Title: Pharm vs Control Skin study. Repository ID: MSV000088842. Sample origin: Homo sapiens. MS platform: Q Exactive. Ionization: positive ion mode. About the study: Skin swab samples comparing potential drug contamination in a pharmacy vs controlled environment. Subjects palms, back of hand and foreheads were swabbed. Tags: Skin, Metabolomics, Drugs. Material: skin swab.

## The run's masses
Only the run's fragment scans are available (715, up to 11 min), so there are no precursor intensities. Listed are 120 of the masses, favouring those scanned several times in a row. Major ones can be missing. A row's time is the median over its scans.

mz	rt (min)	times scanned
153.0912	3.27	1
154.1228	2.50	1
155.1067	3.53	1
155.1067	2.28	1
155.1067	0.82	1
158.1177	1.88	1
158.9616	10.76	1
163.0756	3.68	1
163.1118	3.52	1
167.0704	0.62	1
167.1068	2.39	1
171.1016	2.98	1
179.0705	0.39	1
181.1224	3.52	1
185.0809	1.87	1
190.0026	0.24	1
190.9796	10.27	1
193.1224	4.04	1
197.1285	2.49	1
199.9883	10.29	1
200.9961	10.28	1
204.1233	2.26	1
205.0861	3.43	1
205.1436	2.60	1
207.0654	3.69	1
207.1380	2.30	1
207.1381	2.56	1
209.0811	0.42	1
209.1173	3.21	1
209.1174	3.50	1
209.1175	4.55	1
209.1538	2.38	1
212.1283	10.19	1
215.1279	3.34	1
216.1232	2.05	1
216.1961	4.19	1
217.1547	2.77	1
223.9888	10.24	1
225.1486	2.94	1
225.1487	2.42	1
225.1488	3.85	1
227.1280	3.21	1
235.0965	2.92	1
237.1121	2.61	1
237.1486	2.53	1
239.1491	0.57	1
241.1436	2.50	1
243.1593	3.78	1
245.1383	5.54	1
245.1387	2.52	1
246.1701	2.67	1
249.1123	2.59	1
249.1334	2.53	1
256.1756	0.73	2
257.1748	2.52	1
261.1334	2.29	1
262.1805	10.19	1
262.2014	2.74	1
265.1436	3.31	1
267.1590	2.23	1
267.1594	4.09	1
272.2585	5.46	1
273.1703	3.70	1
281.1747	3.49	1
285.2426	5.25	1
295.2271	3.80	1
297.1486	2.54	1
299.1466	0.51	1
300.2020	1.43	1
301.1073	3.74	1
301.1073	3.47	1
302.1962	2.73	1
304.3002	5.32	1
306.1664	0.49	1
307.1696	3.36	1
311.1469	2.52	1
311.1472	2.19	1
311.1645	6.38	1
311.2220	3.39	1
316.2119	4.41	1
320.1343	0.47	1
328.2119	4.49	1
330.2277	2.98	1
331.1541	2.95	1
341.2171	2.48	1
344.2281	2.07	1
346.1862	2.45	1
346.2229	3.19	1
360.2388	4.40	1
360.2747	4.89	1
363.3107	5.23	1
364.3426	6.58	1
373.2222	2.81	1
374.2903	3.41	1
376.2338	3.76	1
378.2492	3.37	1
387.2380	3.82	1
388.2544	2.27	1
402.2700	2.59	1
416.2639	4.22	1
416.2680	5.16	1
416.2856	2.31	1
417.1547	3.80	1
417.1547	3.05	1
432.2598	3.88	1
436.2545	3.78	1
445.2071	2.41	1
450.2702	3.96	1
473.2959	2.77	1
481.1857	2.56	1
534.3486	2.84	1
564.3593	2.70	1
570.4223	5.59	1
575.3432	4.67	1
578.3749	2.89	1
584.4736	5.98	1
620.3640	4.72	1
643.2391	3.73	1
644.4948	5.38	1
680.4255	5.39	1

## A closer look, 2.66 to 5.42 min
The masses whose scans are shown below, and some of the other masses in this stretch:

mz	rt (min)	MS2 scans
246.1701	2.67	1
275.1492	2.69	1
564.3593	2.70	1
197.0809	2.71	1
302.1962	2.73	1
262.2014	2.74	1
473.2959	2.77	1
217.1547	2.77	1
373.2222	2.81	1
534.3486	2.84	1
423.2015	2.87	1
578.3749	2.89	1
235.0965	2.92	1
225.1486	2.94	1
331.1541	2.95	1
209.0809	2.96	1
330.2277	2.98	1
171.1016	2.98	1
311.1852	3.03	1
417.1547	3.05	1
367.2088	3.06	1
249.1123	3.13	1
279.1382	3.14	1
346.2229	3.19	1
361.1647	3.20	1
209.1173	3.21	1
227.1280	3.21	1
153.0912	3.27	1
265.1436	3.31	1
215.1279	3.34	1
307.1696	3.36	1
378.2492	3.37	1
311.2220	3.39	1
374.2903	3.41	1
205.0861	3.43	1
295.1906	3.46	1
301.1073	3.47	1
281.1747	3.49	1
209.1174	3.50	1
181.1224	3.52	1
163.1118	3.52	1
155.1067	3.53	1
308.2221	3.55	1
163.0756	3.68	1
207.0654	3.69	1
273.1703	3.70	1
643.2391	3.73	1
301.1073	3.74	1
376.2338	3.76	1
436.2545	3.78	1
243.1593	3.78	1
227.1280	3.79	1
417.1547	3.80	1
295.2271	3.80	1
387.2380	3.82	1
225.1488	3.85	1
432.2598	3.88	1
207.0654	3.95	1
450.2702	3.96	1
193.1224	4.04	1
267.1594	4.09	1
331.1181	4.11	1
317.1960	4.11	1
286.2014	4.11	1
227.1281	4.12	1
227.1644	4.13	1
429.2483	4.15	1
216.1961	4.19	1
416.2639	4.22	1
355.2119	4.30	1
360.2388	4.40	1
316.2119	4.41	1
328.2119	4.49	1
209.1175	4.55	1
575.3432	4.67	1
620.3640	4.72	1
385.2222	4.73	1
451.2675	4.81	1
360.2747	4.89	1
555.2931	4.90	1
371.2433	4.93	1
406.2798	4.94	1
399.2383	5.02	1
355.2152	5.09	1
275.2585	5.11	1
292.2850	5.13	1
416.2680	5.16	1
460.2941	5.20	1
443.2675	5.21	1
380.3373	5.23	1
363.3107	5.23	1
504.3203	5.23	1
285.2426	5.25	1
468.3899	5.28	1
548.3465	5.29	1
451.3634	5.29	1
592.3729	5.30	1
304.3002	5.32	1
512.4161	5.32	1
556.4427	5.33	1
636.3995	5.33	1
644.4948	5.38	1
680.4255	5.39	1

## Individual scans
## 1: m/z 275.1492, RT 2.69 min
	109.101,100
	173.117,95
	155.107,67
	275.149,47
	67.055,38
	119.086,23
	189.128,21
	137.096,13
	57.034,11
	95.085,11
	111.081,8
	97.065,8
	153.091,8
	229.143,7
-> Best ion formula, uncertain: C13H23O6+. (p = 0.88).
Peak formulas, by exact mass:
- 275.149 C13H23O6+ precursor
- 229.143 C12H21O4+ loss of CH2O2
- 173.117 C9H17O3+
- 155.107 C9H15O2+
- 153.091 C9H13O2+
- 137.096 C9H13O+
- 119.086 C9H11+
- 111.081 C7H11O+
- 109.101 C8H13+
- 97.065 C6H9O+
- 95.085 C7H11+
- 67.055 C5H7+
- 57.034 C3H5O+

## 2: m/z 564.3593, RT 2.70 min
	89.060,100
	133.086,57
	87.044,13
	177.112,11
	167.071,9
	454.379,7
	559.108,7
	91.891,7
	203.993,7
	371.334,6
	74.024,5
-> C24H50O13, seen as [M+NH4]+; assigned to dodecaethylene glycol, OCCOCCOCCOCCOCCOCCOCCOCCOCCOCCOCCOCCO. (p = 0.94). Class: Organooxygen compounds.
Peak formulas, by exact mass:
- 177.112 C8H17O4+ (piece *CCOCCOCCOCCO)
- 167.071 C9H11O3+
- 133.086 C6H13O3+ (piece *CCOCCOCCO)
- 89.060 C4H9O2+ (piece *CCOCCO)
- 87.044 C4H7O2+
Possible structures for C24H50O13 [M+NH4]+ (probability):
- dodecaethylene glycol, OCCOCCOCCOCCOCCOCCOCCOCCOCCOCCOCCOCCO (94%)
- not listed (6%)

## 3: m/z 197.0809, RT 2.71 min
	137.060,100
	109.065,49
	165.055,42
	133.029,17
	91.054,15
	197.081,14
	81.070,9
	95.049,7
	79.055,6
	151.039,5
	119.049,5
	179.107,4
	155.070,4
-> The ion is C10H13O4+. (p = 1.00).
Peak formulas, by exact mass:
- 197.081 C10H13O4+ precursor
- 165.055 C9H9O3+ loss of CH4O
- 155.070 C8H11O3+ loss of C2H2O
- 151.039 C8H7O3+ loss of C2H6O
- 137.060 C8H9O2+ loss of C2H4O2
- 133.029 C8H5O2+
- 119.049 C8H7O+ loss of C2H6O3
- 109.065 C7H9O+ loss of C3H4O3
- 95.049 C6H7O+
- 91.054 C7H7+
- 81.070 C6H9+
- 79.055 C6H7+

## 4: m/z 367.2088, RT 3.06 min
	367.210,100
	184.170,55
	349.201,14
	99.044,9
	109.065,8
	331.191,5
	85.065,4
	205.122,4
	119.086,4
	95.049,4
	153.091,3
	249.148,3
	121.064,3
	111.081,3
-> Best ion formula, uncertain: C18H32NaO6+. This scan alone may not settle the call.

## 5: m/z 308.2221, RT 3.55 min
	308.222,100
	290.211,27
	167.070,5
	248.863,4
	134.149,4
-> Ion C18H30NO3+, likely [M+H]+ of C18H29NO3; structure open. (p = 0.77).
Peak formulas, by exact mass:
- 308.222 C18H30NO3+ precursor
- 290.211 C18H28NO2+ loss of H2O
- 167.070 C9H11O3+
Possible structures for C18H29NO3 [M+H]+ (probability):
- O=C(O)CC1(CN2CC3(CCCCC3)CC2=O)CCCCC1 (27%)
- not listed (73%)

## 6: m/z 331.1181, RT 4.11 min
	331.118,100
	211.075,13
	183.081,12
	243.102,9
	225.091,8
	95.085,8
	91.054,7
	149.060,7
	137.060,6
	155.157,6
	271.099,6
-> The ion is C18H19O6+. (p = 0.94).
Peak formulas, by exact mass:
- 331.118 C18H19O6+ precursor
- 243.102 C15H15O3+ loss of C3H4O3
- 225.091 C15H13O2+
- 211.075 C14H11O2+
- 183.081 C13H11O+
- 149.060 C9H9O2+
- 137.060 C8H9O2+
- 95.085 C7H11+
- 91.054 C7H7+
Possible structures for C18H18O6 [M+H]+ (probability):
- COc1cc(CCc2cc(C=O)c(O)c(OC)c2)cc(C=O)c1O (12%)
- Ficusal, COc1cc(C2Oc3c(OC)cc(C=O)cc3C2CO)ccc1O (6%)
- COC(=O)Cc1ccc(Oc2cc(CC(=O)OC)ccc2O)cc1 (3%)
- not listed (79%)

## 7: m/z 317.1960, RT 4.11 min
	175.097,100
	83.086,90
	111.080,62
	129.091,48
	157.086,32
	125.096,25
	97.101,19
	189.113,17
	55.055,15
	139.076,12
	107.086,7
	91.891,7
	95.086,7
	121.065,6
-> Ion C16H29O6+, likely [M+H]+ of C16H28O6; structure open. (p = 0.96).
Peak formulas, by exact mass:
- 189.113 C9H17O4+
- 175.097 C8H15O4+
- 157.086 C8H13O3+
- 139.076 C8H11O2+
- 129.091 C7H13O2+
- 125.096 C8H13O+
- 121.065 C8H9O+
- 111.080 C7H11O+
- 107.086 C8H11+
- 97.101 C7H13+
- 95.086 C7H11+
- 83.086 C6H11+
- 55.055 C4H7+
Possible structures for C16H28O6 [M+H]+ (probability):
- O=C(O)CCCCCCCOC(=O)CCCCCCC(=O)O (in silico) (14%)
- CCC(CCCC(=O)O)COC(=O)CCCCCCC(=O)O (in silico) (4%)
- not listed (82%)

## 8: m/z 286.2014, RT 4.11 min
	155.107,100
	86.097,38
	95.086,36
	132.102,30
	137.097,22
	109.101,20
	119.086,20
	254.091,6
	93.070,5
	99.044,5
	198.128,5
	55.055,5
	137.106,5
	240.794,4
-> The ion is C15H28NO4+. (p = 1.00). Class: Carboxylic acids and derivatives.
Peak formulas, by exact mass:
- 198.128 C14H16N+
- 155.107 C9H15O2+
- 137.097 C9H13O+
- 132.102 C6H14NO2+
- 119.086 C9H11+
- 109.101 C8H13+
- 99.044 C5H7O2+
- 95.086 C7H11+
- 93.070 C7H9+
- 86.097 C5H12N+
- 55.055 C4H7+

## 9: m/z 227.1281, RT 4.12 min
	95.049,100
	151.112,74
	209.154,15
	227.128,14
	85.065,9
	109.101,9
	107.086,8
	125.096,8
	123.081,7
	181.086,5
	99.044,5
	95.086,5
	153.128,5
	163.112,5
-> The ion is C12H19O4+. (p = 0.99).
Peak formulas, by exact mass:
- 227.128 C12H19O4+ precursor
- 181.086 C10H13O3+ loss of C2H6O
- 163.112 C11H15O+ loss of CH2O2 + H2O
- 153.128 C10H17O+ loss of C2H2O3
- 151.112 C10H15O+ loss of C2H4O3
- 125.096 C8H13O+
- 123.081 C8H11O+
- 109.101 C8H13+
- 107.086 C8H11+
- 99.044 C5H7O2+
- 95.086 C7H11+
- 95.049 C6H7O+
- 85.065 C5H9O+

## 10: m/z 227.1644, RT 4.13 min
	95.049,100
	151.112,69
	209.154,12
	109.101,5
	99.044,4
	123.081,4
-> The ion is C13H23O3+. (p = 1.00).
Peak formulas, by exact mass:
- 209.154 C13H21O2+ loss of H2O
- 151.112 C10H15O+ loss of C3H8O2
- 123.081 C8H11O+
- 109.101 C8H13+
- 99.044 C5H7O2+
- 95.049 C6H7O+

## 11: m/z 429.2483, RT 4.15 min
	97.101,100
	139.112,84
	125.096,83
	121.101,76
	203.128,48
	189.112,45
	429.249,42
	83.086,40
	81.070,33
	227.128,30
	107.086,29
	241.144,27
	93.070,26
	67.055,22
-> The ion is C22H37O8+. (p = 0.98).
Peak formulas, by exact mass:
- 429.249 C22H37O8+ precursor
- 241.144 C13H21O4+
- 227.128 C12H19O4+
- 203.128 C10H19O4+
- 189.112 C9H17O4+
- 139.112 C9H15O+
- 125.096 C8H13O+
- 121.101 C9H13+
- 107.086 C8H11+
- 97.101 C7H13+
- 93.070 C7H9+
- 83.086 C6H11+
- 81.070 C6H9+
- 67.055 C5H7+

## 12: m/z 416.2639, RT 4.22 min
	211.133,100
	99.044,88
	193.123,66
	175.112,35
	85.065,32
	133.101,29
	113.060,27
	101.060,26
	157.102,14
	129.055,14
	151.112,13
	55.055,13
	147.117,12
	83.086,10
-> Ion C21H38NO7+, likely [M+NH4]+ of C21H34O7; structure open. (p = 0.94).
Peak formulas, by exact mass:
- 211.133 C12H19O3+
- 193.123 C12H17O2+
- 175.112 C12H15O+
- 157.102 C12H13+
- 151.112 C10H15O+
- 147.117 C11H15+
- 133.101 C10H13+
- 129.055 C6H9O3+
- 113.060 C6H9O2+
- 101.060 C5H9O2+
- 99.044 C5H7O2+
- 85.065 C5H9O+
- 83.086 C6H11+
- 55.055 C4H7+

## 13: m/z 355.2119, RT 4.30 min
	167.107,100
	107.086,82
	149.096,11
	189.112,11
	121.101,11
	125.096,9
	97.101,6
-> Ion C19H31O6+, likely [M+H]+ of C19H30O6; structure open. (p = 0.90).
Peak formulas, by exact mass:
- 189.112 C9H17O4+
- 167.107 C10H15O2+
- 149.096 C10H13O+
- 125.096 C8H13O+
- 121.101 C9H13+
- 107.086 C8H11+
- 97.101 C7H13+

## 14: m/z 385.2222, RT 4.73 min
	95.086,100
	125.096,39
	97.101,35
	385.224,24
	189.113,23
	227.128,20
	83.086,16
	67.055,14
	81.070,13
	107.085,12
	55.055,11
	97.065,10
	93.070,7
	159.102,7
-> Tentative formulas, best first: C20H33O7+ 0.88. Assuming C20H33O7+: peaks explained: 227.128 C12H19O4+, 189.113 C9H17O4+, 159.102 C8H15O3+, 125.096 C8H13O+, 107.085 C8H11+, 97.101 C7H13+, 97.065 C6H9O+, 95.086 C7H11+, 93.070 C7H9+, 83.086 C6H11+, 81.070 C6H9+, 67.055 C5H7+, 55.055 C4H7+. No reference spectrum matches.

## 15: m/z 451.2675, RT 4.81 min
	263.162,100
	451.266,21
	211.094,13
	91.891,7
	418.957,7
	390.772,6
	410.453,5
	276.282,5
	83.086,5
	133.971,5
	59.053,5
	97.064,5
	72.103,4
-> Tentative formulas, best first: C23H40NaO7+ 0.12. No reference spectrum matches.

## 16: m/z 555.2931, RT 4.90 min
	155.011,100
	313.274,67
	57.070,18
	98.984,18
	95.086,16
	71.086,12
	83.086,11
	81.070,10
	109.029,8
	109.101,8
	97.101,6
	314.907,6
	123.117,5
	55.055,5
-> Likely the lipid LPI 16:0 (C25H49O12P, [M+H-H2O]+). (p = 0.82).
Peak formulas, by exact mass:
- 313.274 C19H37O3+
- 155.011 C3H8O5P+
- 123.117 C9H15+
- 109.101 C8H13+
- 109.029 C6H5O2+
- 98.984 H4O4P+
- 97.101 C7H13+
- 95.086 C7H11+
- 83.086 C6H11+
- 81.070 C6H9+
- 71.086 C5H11+
- 57.070 C4H9+
- 55.055 C4H7+

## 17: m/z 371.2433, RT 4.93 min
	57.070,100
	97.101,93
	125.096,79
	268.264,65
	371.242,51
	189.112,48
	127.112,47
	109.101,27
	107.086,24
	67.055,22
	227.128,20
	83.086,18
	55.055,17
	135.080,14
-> Best ion formula, uncertain: C20H35O6+.
Peak formulas, by exact mass:
- 371.242 C20H35O6+ precursor
- 227.128 C12H19O4+
- 189.112 C9H17O4+
- 135.080 C9H11O+
- 127.112 C8H15O+
- 125.096 C8H13O+
- 109.101 C8H13+
- 107.086 C8H11+
- 97.101 C7H13+
- 83.086 C6H11+
- 67.055 C5H7+
- 57.070 C4H9+
- 55.055 C4H7+

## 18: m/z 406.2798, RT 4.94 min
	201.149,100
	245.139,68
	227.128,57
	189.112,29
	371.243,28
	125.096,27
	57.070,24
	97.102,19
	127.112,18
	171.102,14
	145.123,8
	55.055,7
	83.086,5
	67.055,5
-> Best ion formula, uncertain: C20H40NO7+.
Peak formulas, by exact mass:
- 371.243 C20H35O6+ loss of H2O + NH3
- 245.139 C12H21O5+
- 201.149 C11H21O3+
- 189.112 C9H17O4+
- 171.102 C9H15O3+
- 145.123 C8H17O2+
- 127.112 C8H15O+
- 125.096 C8H13O+
- 97.102 C7H13+
- 83.086 C6H11+
- 67.055 C5H7+
- 57.070 C4H9+
- 55.055 C4H7+

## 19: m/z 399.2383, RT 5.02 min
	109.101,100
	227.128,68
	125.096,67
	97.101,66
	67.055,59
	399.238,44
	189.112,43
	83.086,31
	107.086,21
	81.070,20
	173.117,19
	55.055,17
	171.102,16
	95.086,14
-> The ion is C21H35O7+. This scan alone may not settle the call. (p = 0.92).
Peak formulas, by exact mass:
- 399.238 C21H35O7+ precursor
- 227.128 C12H19O4+
- 189.112 C9H17O4+
- 173.117 C9H17O3+
- 171.102 C9H15O3+
- 125.096 C8H13O+
- 109.101 C8H13+
- 107.086 C8H11+
- 97.101 C7H13+
- 95.086 C7H11+
- 83.086 C6H11+
- 81.070 C6H9+
- 67.055 C5H7+
- 55.055 C4H7+

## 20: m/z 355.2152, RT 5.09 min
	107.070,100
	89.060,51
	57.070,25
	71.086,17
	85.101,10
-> [M+H]+ of C16H34O6S; probably 2-(2-dodecoxyethoxy)ethyl hydrogen sulfate, CCCCCCCCCCCCOCCOCCOS(=O)(=O)O or a near isomer. (p = 0.72). Class: Organic sulfuric acids and derivatives.
Peak formulas, by exact mass:
- 107.070 C4H11O3+
- 89.060 C4H9O2+
- 85.101 C6H13+
- 71.086 C5H11+
- 57.070 C4H9+

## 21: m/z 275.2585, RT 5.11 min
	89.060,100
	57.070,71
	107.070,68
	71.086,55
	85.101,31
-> [M+H]+ of C16H34O3; a weak lead is 2-(2-dodecoxyethoxy)ethanol, CCCCCCCCCCCCOCCOCCO or something close to it. (p = 0.51). Class: Organooxygen compounds.
Peak formulas, by exact mass:
- 107.070 C4H11O3+
- 85.101 C6H13+
- 71.086 C5H11+
- 57.070 C4H9+
Possible structures for C16H34O3 [M+H]+ (probability):
- 2-(2-dodecoxyethoxy)ethanol, CCCCCCCCCCCCOCCOCCO (45%)
- not listed (55%)

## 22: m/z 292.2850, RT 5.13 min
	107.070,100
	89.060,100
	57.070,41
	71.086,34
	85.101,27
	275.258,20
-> Comes out with scan 21, and together they fit one molecule, C16H34O3, as [M+H]+ there and [M+NH4]+ here. [M+NH4]+ of C16H34O3; a weak lead is 2-(2-dodecoxyethoxy)ethanol, CCCCCCCCCCCCOCCOCCO or something close to it. (p = 0.57). Class: Organooxygen compounds.
Peak formulas, by exact mass:
- 275.258 C16H35O3+ loss of NH3
- 107.070 C4H11O3+
- 85.101 C6H13+
- 71.086 C5H11+
- 57.070 C4H9+

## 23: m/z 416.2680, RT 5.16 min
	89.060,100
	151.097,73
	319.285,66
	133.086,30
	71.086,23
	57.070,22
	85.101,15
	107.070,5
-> [M+NH4]+ of C18H38O7S; a weak lead is 2-[2-(2-dodecoxyethoxy)ethoxy]ethyl hydrogen sulfate, CCCCCCCCCCCCOCCOCCOCCOS(=O)(=O)O or something close to it. (p = 0.69). Class: Organic sulfuric acids and derivatives.
Peak formulas, by exact mass:
- 319.285 C18H39O4+ loss of H3NO3S
- 151.097 C6H15O4+
- 133.086 C6H13O3+
- 107.070 C4H11O3+
- 89.060 C4H9O2+
- 85.101 C6H13+
- 71.086 C5H11+
- 57.070 C4H9+

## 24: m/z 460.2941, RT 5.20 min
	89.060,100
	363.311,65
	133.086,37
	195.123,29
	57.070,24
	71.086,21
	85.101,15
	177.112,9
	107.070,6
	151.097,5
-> [M+NH4]+ of C20H42O8S; probably CCCCCCCCCCCCOCCOCCOCCOCCOS(=O)(=O)O or a near isomer. (p = 0.74). Class: Organic sulfuric acids and derivatives.
Peak formulas, by exact mass:
- 363.311 C20H43O5+ loss of H3NO3S
- 195.123 C8H19O5+
- 177.112 C8H17O4+
- 151.097 C6H15O4+
- 133.086 C6H13O3+
- 107.070 C4H11O3+
- 89.060 C4H9O2+
- 85.101 C6H13+
- 71.086 C5H11+
- 57.070 C4H9+

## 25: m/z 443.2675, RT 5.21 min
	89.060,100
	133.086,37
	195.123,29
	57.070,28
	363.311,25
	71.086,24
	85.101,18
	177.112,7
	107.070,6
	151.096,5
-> Elutes with scan 24, and together they fit one molecule, C20H42O8S, as [M+NH4]+ there and [M+H]+ here. [M+H]+ of C20H42O8S; a weak lead is CCCCCCCCCCCCOCCOCCOCCOCCOS(=O)(=O)O or something close to it. (p = 0.52). Class: Organic sulfuric acids and derivatives.
Peak formulas, by exact mass:
- 363.311 C20H43O5+ loss of SO3
- 195.123 C8H19O5+
- 177.112 C8H17O4+
- 151.096 C6H15O4+
- 133.086 C6H13O3+
- 107.070 C4H11O3+
- 89.060 C4H9O2+
- 85.101 C6H13+
- 71.086 C5H11+
- 57.070 C4H9+

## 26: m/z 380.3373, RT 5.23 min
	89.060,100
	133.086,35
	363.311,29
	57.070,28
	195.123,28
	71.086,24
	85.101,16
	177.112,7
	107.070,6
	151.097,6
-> [M+NH4]+ of C20H42O5; probably 3,6,9,12-Tetraoxatetracosan-1-ol, CCCCCCCCCCCCOCCOCCOCCOCCO or a near isomer. (p = 0.80). Class: Organooxygen compounds.
Peak formulas, by exact mass:
- 363.311 C20H43O5+ loss of NH3
- 195.123 C8H19O5+
- 151.097 C6H15O4+
- 107.070 C4H11O3+
- 85.101 C6H13+
- 71.086 C5H11+
- 57.070 C4H9+

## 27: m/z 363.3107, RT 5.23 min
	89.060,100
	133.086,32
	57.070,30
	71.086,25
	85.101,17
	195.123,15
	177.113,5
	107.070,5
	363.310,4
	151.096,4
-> Comes out with scan 26, and together they fit one molecule, C20H42O5, as [M+NH4]+ there and [M+H]+ here. Neutral formula C20H42O5 ([M+H]+); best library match 3,6,9,12-Tetraoxatetracosan-1-ol, SMILES CCCCCCCCCCCCOCCOCCOCCOCCO. Chain isomers are possible.
Peak formulas, by exact mass:
- 363.310 C20H43O5+ precursor
- 195.123 C8H19O5+
- 151.096 C6H15O4+
- 107.070 C4H11O3+
- 85.101 C6H13+
- 71.086 C5H11+
- 57.070 C4H9+

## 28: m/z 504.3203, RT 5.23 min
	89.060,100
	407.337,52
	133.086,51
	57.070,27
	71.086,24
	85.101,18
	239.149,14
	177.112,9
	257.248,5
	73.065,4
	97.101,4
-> [M+NH4]+ of C22H46O9S; probably C12-alkyl-5-ethoxy-sulfate, CCCCCCCCCCCCOCCOCCOCCOCCOCCOS(=O)(=O)O or a near isomer. (p = 0.73). Class: Organic sulfuric acids and derivatives.
Peak formulas, by exact mass:
- 407.337 C22H47O6+ loss of H3NO3S
- 257.248 C16H33O2+
- 239.149 C10H23O6+
- 177.112 C8H17O4+
- 133.086 C6H13O3+
- 97.101 C7H13+
- 89.060 C4H9O2+
- 85.101 C6H13+
- 73.065 C4H9O+
- 71.086 C5H11+
- 57.070 C4H9+

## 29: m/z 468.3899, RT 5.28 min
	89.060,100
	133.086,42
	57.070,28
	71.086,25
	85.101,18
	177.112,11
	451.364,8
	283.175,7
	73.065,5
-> [M+NH4]+ of C24H50O7; a weak lead is Hexaethylene glycol monododecyl ether, CCCCCCCCCCCCOCCOCCOCCOCCOCCOCCO or something close to it. (p = 0.57). Class: Organooxygen compounds.
Peak formulas, by exact mass:
- 451.364 C24H51O7+ loss of NH3
- 283.175 C12H27O7+
- 85.101 C6H13+
- 73.065 C4H9O+
- 71.086 C5H11+
- 57.070 C4H9+

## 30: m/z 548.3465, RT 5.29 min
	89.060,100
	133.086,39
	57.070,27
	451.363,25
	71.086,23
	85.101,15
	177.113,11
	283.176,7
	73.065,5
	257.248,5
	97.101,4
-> [M+NH4]+ of C24H50O10S; a weak lead is CCCCCCCCCCCCOCCOCCOCCOCCOCCOCCOS(=O)(=O)O or something close to it. (p = 0.58). Class: Organic sulfuric acids and derivatives.
Peak formulas, by exact mass:
- 451.363 C24H51O7+ loss of H3NO3S
- 283.176 C12H27O7+
- 257.248 C16H33O2+
- 177.113 C8H17O4+
- 133.086 C6H13O3+
- 97.101 C7H13+
- 89.060 C4H9O2+
- 85.101 C6H13+
- 73.065 C4H9O+
- 71.086 C5H11+
- 57.070 C4H9+

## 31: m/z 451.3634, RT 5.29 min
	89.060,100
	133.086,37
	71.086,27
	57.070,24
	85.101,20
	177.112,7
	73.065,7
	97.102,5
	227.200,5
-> Elutes with scan 29, and together they fit one molecule, C24H50O7, as [M+NH4]+ there and [M+H]+ here. [M+H]+ of C24H50O7; a weak lead is Hexaethylene glycol monododecyl ether, CCCCCCCCCCCCOCCOCCOCCOCCOCCOCCO or something close to it. (p = 0.55). Class: Organooxygen compounds.
Peak formulas, by exact mass:
- 227.200 C14H27O2+
- 97.102 C7H13+
- 85.101 C6H13+
- 73.065 C4H9O+
- 71.086 C5H11+
- 57.070 C4H9+

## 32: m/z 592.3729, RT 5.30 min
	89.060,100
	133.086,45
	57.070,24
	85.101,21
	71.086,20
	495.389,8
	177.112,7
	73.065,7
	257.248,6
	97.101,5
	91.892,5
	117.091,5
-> [M+NH4]+ of C26H54O11S; a weak lead is CCCCCCCCCCCCOCCOCCOCCOCCOCCOCCOCCOS(=O)(=O)O or something close to it. (p = 0.63). Class: Organic sulfuric acids and derivatives.
Peak formulas, by exact mass:
- 495.389 C26H55O8+ loss of H3NO3S
- 257.248 C16H33O2+
- 177.112 C8H17O4+
- 133.086 C6H13O3+
- 117.091 C6H13O2+
- 97.101 C7H13+
- 89.060 C4H9O2+
- 85.101 C6H13+
- 73.065 C4H9O+
- 71.086 C5H11+
- 57.070 C4H9+

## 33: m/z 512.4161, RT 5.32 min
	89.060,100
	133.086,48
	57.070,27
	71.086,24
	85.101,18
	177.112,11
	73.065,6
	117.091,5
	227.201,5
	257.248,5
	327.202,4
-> [M+NH4]+ of C26H54O8; a weak lead is Dodecylheptaglycol, CCCCCCCCCCCCOCCOCCOCCOCCOCCOCCOCCO or something close to it. (p = 0.54). Class: Organooxygen compounds.
Peak formulas, by exact mass:
- 327.202 C14H31O8+
- 257.248 C16H33O2+
- 227.201 C14H27O2+
- 177.112 C8H17O4+
- 133.086 C6H13O3+
- 117.091 C6H13O2+
- 89.060 C4H9O2+
- 85.101 C6H13+
- 73.065 C4H9O+
- 71.086 C5H11+
- 57.070 C4H9+

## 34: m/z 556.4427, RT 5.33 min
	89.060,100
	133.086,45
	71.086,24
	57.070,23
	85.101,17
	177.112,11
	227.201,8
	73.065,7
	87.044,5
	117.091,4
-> [M+NH4]+ of C28H58O9; probably Octaethylene glycol monododecyl ether, CCCCCCCCCCCCOCCOCCOCCOCCOCCOCCOCCOCCO or a near isomer. (p = 0.74). Class: Organooxygen compounds.
Peak formulas, by exact mass:
- 227.201 C14H27O2+
- 177.112 C8H17O4+
- 133.086 C6H13O3+
- 117.091 C6H13O2+
- 89.060 C4H9O2+
- 87.044 C4H7O2+
- 85.101 C6H13+
- 73.065 C4H9O+
- 71.086 C5H11+
- 57.070 C4H9+

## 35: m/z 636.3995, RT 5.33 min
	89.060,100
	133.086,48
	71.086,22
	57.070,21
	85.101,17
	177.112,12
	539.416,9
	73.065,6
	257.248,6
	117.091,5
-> Ion C28H62NO12S+, likely [M+NH4]+ of C28H58O12S; structure open. (p = 0.82). Class: Organic sulfuric acids and derivatives.
Peak formulas, by exact mass:
- 539.416 C28H59O9+ loss of H3NO3S
- 257.248 C16H33O2+
- 177.112 C8H17O4+
- 133.086 C6H13O3+
- 117.091 C6H13O2+
- 89.060 C4H9O2+
- 85.101 C6H13+
- 73.065 C4H9O+
- 71.086 C5H11+
- 57.070 C4H9+
Possible structures for C28H58O12S [M+NH4]+ (probability):
- CCCCCCCCCCCCOCCOCCOCCOCCOCCOCCOCCOCCOS(=O)(=O)O (50%)
- not listed (50%)

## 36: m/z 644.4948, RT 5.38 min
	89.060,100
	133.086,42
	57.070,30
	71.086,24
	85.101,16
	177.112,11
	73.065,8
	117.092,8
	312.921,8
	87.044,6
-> [M+NH4]+ of C32H66O11; a weak lead is CCCCCCCCCCCCOCCOCCOCCOCCOCCOCCOCCOCCOCCOCCO or something close to it. (p = 0.53). Class: Organooxygen compounds.
Peak formulas, by exact mass:
- 177.112 C8H17O4+
- 133.086 C6H13O3+
- 117.092 C6H13O2+
- 89.060 C4H9O2+
- 87.044 C4H7O2+
- 85.101 C6H13+
- 73.065 C4H9O+
- 71.086 C5H11+
- 57.070 C4H9+

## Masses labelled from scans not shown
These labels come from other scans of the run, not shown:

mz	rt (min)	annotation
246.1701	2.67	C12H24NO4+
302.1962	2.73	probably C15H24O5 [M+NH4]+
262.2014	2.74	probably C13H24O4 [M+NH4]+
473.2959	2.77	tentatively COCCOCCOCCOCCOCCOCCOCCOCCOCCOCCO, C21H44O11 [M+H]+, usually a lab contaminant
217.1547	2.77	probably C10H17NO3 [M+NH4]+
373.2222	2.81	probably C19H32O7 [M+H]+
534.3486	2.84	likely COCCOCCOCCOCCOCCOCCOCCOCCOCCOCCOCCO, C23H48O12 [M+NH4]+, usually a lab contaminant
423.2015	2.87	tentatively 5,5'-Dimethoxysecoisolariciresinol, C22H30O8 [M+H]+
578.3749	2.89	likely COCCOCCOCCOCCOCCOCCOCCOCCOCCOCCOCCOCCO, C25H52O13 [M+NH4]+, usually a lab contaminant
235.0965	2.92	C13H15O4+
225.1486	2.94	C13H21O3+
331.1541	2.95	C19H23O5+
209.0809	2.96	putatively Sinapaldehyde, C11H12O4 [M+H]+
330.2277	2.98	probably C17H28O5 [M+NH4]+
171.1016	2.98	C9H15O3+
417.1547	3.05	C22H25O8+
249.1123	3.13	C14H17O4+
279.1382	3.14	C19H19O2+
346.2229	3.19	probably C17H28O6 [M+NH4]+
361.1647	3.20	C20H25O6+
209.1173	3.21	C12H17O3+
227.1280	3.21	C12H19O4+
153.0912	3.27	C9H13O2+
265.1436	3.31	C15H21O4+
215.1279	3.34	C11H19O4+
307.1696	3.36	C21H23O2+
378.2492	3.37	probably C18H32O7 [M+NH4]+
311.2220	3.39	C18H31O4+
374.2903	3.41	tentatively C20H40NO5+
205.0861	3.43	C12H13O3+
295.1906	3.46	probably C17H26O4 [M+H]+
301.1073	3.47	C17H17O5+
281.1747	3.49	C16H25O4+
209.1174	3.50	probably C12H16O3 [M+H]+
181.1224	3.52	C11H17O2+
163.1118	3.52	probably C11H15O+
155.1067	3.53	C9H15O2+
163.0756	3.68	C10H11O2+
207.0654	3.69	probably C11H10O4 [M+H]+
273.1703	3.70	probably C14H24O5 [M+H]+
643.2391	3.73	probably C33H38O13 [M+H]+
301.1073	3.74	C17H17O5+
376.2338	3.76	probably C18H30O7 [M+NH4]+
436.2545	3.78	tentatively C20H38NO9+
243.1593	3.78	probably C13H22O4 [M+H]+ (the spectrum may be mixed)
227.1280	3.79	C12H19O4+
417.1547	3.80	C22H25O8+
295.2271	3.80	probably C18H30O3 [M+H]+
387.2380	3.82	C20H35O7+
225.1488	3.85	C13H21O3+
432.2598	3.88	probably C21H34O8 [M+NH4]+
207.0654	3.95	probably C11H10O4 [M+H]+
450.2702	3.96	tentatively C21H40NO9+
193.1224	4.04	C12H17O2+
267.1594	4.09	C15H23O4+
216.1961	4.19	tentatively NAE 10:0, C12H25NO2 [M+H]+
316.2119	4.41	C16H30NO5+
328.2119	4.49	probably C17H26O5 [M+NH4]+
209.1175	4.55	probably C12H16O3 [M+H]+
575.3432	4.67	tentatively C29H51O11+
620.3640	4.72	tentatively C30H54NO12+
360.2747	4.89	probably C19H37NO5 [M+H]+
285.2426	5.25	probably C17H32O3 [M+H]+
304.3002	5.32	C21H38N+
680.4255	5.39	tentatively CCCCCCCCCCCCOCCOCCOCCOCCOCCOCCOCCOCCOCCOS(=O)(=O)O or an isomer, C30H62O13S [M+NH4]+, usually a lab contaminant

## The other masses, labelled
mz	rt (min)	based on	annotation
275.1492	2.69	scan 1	tentatively C13H23O6+
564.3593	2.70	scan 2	dodecaethylene glycol, C24H50O13 [M+NH4]+, usually a lab contaminant
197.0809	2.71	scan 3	C10H13O4+
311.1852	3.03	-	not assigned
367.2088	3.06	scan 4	tentatively C18H32NaO6+
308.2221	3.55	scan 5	probably C18H29NO3 [M+H]+
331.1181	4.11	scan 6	C18H19O6+
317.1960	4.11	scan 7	probably C16H28O6 [M+H]+
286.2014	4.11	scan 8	C15H28NO4+
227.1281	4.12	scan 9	C12H19O4+
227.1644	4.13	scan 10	C13H23O3+
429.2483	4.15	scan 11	C22H37O8+
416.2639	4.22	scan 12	probably C21H34O7 [M+NH4]+
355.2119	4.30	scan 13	probably C19H30O6 [M+H]+
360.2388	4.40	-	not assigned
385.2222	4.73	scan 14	not assigned
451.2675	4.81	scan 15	not assigned
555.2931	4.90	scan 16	likely LPI 16:0, C25H49O12P [M+H-H2O]+
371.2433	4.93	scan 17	tentatively C20H35O6+
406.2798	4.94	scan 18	tentatively C20H40NO7+
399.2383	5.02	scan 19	probably C21H35O7+
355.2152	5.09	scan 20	likely 2-(2-dodecoxyethoxy)ethyl hydrogen sulfate or an isomer, C16H34O6S [M+H]+, usually a lab contaminant
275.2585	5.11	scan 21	tentatively 2-(2-dodecoxyethoxy)ethanol or an isomer, C16H34O3 [M+H]+, usually a lab contaminant
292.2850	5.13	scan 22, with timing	probably [M+NH4]+ of the molecule that gives 275.2585 (tentatively 2-(2-dodecoxyethoxy)ethanol or an isomer), usually a lab contaminant
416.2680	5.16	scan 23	tentatively 2-[2-(2-dodecoxyethoxy)ethoxy]ethyl hydrogen sulfate or an isomer, C18H38O7S [M+NH4]+, usually a lab contaminant
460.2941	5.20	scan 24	likely CCCCCCCCCCCCOCCOCCOCCOCCOS(=O)(=O)O or an isomer, C20H42O8S [M+NH4]+, usually a lab contaminant
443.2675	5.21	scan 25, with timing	probably [M+H]+ of the molecule that gives 460.2941 (likely CCCCCCCCCCCCOCCOCCOCCOCCOS(=O)(=O)O or an isomer), usually a lab contaminant
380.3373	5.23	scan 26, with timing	probably [M+NH4]+ of the molecule that gives 363.3107 (putatively 3,6,9,12-Tetraoxatetracosan-1-ol or an isomer), usually a lab contaminant
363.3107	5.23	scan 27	putatively 3,6,9,12-Tetraoxatetracosan-1-ol or an isomer, C20H42O5 [M+H]+, usually a lab contaminant
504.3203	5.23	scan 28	likely C12-alkyl-5-ethoxy-sulfate or an isomer, C22H46O9S [M+NH4]+, usually a lab contaminant
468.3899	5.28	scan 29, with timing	probably [M+NH4]+ of the molecule that gives 451.3634 (tentatively Hexaethylene glycol monododecyl ether or an isomer), usually a lab contaminant
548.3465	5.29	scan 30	tentatively CCCCCCCCCCCCOCCOCCOCCOCCOCCOCCOS(=O)(=O)O or an isomer, C24H50O10S [M+NH4]+, usually a lab contaminant
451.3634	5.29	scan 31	tentatively Hexaethylene glycol monododecyl ether or an isomer, C24H50O7 [M+H]+, usually a lab contaminant
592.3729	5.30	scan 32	tentatively CCCCCCCCCCCCOCCOCCOCCOCCOCCOCCOCCOS(=O)(=O)O or an isomer, C26H54O11S [M+NH4]+, usually a lab contaminant
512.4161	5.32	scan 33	tentatively Dodecylheptaglycol or an isomer, C26H54O8 [M+NH4]+, usually a lab contaminant
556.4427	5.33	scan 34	likely Octaethylene glycol monododecyl ether or an isomer, C28H58O9 [M+NH4]+, usually a lab contaminant
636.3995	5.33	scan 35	probably C28H58O12S [M+NH4]+, in a PEG-type series, so probably a contaminant
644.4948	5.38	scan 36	tentatively CCCCCCCCCCCCOCCOCCOCCOCCOCCOCCOCCOCCOCCOCCO or an isomer, C32H66O11 [M+NH4]+, usually a lab contaminant

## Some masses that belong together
- At 5.11 min, 2 masses probably come from one molecule, tentatively 2-(2-dodecoxyethoxy)ethanol or an isomer (C16H34O3), usually a lab contaminant: 275.2585 [M+H]+ and 292.2850 [M+NH4]+.
- At 5.20 min, 2 masses probably come from one molecule, likely CCCCCCCCCCCCOCCOCCOCCOCCOS(=O)(=O)O or an isomer (C20H42O8S), usually a lab contaminant: 460.2941 [M+NH4]+ and 443.2675 [M+H]+.
- At 5.23 min, 2 masses probably come from one molecule, putatively 3,6,9,12-Tetraoxatetracosan-1-ol or an isomer (C20H42O5), usually a lab contaminant: 363.3107 [M+H]+ and 380.3373 [M+NH4]+.
- At 5.29 min, 2 masses probably come from one molecule, tentatively Hexaethylene glycol monododecyl ether or an isomer (C24H50O7), usually a lab contaminant: 451.3634 [M+H]+ and 468.3899 [M+NH4]+.